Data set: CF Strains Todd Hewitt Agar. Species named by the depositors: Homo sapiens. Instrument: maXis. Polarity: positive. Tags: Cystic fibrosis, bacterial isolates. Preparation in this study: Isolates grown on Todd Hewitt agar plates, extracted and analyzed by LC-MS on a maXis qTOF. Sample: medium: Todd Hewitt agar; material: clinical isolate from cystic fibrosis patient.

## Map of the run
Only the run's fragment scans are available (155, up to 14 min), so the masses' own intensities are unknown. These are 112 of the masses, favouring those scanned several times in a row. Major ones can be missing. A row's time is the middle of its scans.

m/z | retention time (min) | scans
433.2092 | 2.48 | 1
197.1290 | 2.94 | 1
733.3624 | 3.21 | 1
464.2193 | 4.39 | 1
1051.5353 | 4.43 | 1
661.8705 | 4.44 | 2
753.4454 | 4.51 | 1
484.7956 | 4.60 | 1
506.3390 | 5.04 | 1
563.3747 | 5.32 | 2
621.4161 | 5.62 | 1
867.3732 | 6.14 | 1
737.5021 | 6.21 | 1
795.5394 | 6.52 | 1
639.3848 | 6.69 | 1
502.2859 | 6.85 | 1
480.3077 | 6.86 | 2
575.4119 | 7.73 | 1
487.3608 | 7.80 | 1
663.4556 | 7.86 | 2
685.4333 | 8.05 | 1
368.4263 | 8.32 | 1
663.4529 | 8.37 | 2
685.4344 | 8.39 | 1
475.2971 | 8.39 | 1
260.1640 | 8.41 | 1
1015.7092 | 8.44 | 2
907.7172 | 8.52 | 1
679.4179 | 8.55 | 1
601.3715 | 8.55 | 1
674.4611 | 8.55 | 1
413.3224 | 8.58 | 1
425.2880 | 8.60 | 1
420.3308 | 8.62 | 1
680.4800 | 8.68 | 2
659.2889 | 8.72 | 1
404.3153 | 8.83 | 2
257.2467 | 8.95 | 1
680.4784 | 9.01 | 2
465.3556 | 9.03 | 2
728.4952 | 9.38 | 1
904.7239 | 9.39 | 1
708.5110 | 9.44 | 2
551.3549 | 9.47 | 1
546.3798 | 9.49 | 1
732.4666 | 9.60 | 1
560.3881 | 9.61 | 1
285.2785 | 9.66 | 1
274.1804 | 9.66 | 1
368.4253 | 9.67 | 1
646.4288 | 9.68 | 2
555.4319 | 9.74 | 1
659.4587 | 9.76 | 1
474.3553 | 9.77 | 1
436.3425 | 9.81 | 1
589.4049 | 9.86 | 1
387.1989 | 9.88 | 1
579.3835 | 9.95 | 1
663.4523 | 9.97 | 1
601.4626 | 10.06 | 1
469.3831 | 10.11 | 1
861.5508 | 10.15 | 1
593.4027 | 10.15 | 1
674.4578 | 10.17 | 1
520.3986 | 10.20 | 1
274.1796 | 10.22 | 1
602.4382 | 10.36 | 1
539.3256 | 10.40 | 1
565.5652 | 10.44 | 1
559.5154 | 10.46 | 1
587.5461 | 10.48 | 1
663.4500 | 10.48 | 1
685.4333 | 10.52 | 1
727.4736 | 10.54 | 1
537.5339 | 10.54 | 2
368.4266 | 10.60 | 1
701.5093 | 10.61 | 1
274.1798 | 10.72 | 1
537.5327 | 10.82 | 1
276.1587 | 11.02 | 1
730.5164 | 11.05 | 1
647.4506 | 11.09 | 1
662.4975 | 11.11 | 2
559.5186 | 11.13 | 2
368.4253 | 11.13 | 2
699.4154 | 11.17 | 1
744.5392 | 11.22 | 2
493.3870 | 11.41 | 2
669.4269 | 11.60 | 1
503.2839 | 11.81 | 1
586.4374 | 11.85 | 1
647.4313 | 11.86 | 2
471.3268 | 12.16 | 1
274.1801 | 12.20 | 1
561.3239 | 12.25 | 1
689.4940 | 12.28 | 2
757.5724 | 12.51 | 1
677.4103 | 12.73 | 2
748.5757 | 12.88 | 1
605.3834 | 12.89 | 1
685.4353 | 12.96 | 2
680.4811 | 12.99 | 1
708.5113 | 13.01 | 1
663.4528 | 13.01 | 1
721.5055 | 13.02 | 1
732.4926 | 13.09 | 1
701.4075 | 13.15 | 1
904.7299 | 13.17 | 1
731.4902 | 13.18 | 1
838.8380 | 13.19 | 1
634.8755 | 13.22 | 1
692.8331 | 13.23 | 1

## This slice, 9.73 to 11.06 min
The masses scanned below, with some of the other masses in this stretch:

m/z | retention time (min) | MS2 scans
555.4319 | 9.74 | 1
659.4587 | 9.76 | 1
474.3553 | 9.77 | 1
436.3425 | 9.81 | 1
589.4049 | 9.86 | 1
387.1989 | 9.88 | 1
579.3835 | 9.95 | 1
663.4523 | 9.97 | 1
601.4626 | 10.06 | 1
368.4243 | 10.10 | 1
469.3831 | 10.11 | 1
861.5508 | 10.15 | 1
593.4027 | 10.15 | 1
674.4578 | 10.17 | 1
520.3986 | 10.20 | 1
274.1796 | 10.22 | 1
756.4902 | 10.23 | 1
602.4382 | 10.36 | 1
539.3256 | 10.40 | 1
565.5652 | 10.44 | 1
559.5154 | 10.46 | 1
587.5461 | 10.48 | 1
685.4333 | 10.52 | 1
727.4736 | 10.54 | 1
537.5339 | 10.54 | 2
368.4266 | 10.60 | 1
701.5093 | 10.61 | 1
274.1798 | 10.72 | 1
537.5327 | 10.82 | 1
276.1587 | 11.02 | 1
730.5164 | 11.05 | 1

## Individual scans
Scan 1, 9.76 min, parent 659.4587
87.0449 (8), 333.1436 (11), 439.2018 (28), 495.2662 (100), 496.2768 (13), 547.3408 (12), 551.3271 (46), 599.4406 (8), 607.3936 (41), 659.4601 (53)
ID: Ion formula C36H64N2NaO7+; adduct and structure open. This scan alone may not settle the call. Much of the strong signal is not assigned to this ion.

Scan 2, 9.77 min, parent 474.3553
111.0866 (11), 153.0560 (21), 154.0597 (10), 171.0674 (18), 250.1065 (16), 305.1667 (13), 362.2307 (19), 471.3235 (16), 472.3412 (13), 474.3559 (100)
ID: Ion formula probably C29H48NO4+. This scan alone may not settle the call.

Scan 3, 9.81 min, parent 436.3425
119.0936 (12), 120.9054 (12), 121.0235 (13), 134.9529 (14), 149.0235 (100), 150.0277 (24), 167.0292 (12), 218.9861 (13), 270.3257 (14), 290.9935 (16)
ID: Ion formula probably C26H46NO4+.

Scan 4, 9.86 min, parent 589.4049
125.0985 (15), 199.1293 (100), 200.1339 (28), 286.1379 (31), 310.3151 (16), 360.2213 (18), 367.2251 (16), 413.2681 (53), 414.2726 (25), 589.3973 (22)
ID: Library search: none. No confident formula.

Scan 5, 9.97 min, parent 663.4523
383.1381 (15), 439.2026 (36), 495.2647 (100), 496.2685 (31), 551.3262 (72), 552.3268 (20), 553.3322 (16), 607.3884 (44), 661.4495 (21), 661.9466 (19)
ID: Tentatively Tris(2,4-di-tert-butylphenyl)phosphate, CC(C)(C)c1ccc(OP(=O)(Oc2ccc(C(C)(C)C)cc2C(C)(C)C)Oc2ccc(C(C)(C)C)cc2C(C)(C)C)c(C(C)(C)C)c1 (C42H63O4P, [M+H]+). (p = 0.60). Likely class: Organic phosphoric acids and derivatives.
Ranked candidates for C42H63O4P [M+H]+:
60% Tris(2,4-di-tert-butylphenyl)phosphate, CC(C)(C)c1ccc(OP(=O)(Oc2ccc(C(C)(C)C)cc2C(C)(C)C)Oc2ccc(C(C)(C)C)cc2C(C)(C)C)c(C(C)(C)C)c1
7% CC(C)(C)c1cc(OP(=O)(Oc2ccc(C(C)(C)C)cc2C(C)(C)C)Oc2ccc(C(C)(C)C)cc2C(C)(C)C)cc(C(C)(C)C)c1
33% none of these
Peaks:
m/z 607.3884 C38H56O4P+ (C4H8 lost)
m/z 551.3262 C34H48O4P+
m/z 495.2647 C30H40O4P+
m/z 439.2026 C26H32O4P+
m/z 383.1381 C22H24O4P+

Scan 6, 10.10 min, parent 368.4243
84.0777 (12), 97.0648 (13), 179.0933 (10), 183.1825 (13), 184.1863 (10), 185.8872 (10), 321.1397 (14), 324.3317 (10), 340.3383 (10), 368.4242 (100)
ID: Ion formula probably C25H54N+. This scan alone may not settle the call.

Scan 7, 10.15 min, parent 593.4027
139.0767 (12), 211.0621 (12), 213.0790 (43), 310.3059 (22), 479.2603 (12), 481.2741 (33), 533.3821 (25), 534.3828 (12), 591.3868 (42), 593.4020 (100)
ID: Ion formula probably C32H58NaO8+. This scan alone may not settle the call.

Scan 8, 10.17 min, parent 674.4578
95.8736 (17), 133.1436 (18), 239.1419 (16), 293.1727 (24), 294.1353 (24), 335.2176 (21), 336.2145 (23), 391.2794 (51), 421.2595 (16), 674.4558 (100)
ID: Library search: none. No confident formula. Low-mass fragments fit 133.1436 C5H17N4+.

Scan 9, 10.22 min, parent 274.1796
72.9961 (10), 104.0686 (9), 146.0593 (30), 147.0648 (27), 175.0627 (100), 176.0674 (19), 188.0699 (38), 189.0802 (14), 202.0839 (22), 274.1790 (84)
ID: Ion C17H24NO2+, likely [M+H]+ of C17H23NO2; structure open. (p = 0.98).
Peaks:
m/z 274.1790 precursor
m/z 202.0839 C12H12NO2+ (C5H12 lost)
m/z 188.0699 C11H10NO2+ (C6H14 lost)
m/z 146.0593 C9H8NO+

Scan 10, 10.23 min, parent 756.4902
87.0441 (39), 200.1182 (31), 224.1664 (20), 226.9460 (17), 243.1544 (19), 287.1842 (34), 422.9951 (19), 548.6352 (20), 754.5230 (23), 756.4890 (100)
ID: Ion formula probably C40H70NO12+. (p = 0.69).
Peaks:
m/z 756.4890 precursor
m/z 287.1842 C15H27O5+
m/z 87.0441 C4H7O2+

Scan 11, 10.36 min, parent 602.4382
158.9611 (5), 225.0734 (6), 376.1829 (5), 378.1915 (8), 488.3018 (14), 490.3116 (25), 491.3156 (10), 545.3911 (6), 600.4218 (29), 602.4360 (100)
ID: Ion formula probably C34H61NNaO6+. This scan alone may not settle the call.

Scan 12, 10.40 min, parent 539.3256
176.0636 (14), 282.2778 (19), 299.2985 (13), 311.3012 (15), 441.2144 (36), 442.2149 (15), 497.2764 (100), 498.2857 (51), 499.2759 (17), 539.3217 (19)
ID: Ion formula C31H49NaO4P+; adduct and structure open. This ion alone may not settle the call.

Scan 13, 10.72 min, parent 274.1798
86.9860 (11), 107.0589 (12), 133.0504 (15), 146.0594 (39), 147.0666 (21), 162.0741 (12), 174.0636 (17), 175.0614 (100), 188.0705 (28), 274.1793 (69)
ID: Ion C17H24NO2+, likely [M+H]+ of C17H23NO2; structure open. (p = 0.98). Likely class: Quinolines and derivatives.
Ranked candidates for C17H23NO2 [M+H]+:
8% 3-hydroxy-2-octyl-1H-quinolin-4-one, CCCCCCCCc1nc2ccccc2c(O)c1O (in silico)
4% 1-hydroxy-2-octylquinolin-4-one, CCCCCCCCc1cc(=O)c2ccccc2n1O
88% none of these
Peaks:
m/z 274.1793 precursor
m/z 188.0705 C11H10NO2+ (C6H14 lost)
m/z 146.0594 C9H8NO+

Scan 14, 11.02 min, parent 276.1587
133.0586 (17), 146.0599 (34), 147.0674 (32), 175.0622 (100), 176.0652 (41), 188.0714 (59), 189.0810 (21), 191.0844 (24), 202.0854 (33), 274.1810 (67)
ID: Ion C16H22NO3+, likely [M+H]+ of C16H21NO3; structure open. (p = 0.93).
Ranked candidates for C16H21NO3 [M+H]+:
8% CCCC(O)CCCc1nc2ccccc2c(O)c1O (in silico)
8% 3-hydroxy-2-(7-hydroxyheptyl)-1H-quinolin-4-one, OCCCCCCCc1nc2ccccc2c(O)c1O (in silico)
84% none of these
Peaks:
m/z 202.0854 C12H12NO2+ (C4H10O lost)
m/z 191.0844 C15H11+
m/z 188.0714 C11H10NO2+ (C5H12O lost)
m/z 146.0599 C9H8NO+

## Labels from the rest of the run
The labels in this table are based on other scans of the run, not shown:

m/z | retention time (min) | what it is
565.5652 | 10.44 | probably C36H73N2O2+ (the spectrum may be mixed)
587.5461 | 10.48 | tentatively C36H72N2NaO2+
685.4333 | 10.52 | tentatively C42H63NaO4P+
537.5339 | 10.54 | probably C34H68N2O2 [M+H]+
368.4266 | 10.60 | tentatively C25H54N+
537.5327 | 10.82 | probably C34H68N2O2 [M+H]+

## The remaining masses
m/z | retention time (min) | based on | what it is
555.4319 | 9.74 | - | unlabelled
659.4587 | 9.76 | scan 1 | probably C36H64N2NaO7+ (the spectrum may be mixed)
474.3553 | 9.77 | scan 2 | tentatively C29H48NO4+
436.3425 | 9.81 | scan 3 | tentatively C26H46NO4+
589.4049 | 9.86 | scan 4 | unlabelled
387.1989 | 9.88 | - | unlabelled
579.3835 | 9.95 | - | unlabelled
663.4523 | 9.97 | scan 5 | tentatively Tris(2,4-di-tert-butylphenyl)phosphate, C42H63O4P [M+H]+, usually a lab contaminant
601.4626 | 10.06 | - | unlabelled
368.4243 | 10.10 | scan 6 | tentatively C25H54N+
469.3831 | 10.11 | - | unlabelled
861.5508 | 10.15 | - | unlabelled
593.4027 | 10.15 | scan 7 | tentatively C32H58NaO8+
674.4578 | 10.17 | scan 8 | unlabelled
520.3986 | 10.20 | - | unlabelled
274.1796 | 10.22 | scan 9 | probably C17H23NO2 [M+H]+
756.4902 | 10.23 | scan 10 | tentatively C40H70NO12+
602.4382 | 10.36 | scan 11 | tentatively C34H61NNaO6+
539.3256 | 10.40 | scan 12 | probably C31H49NaO4P+
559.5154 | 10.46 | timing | probably [M+Na]+ of the molecule that gives 537.5339 (C34H68N2O2)
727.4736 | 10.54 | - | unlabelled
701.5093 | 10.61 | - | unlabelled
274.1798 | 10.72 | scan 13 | probably C17H23NO2 [M+H]+
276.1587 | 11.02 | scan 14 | probably C16H21NO3 [M+H]+
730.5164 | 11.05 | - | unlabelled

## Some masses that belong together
- At 10.54 min, 2 masses probably come from one molecule, C34H68N2O2: 537.5339 [M+H]+ and 559.5154 [M+Na]+.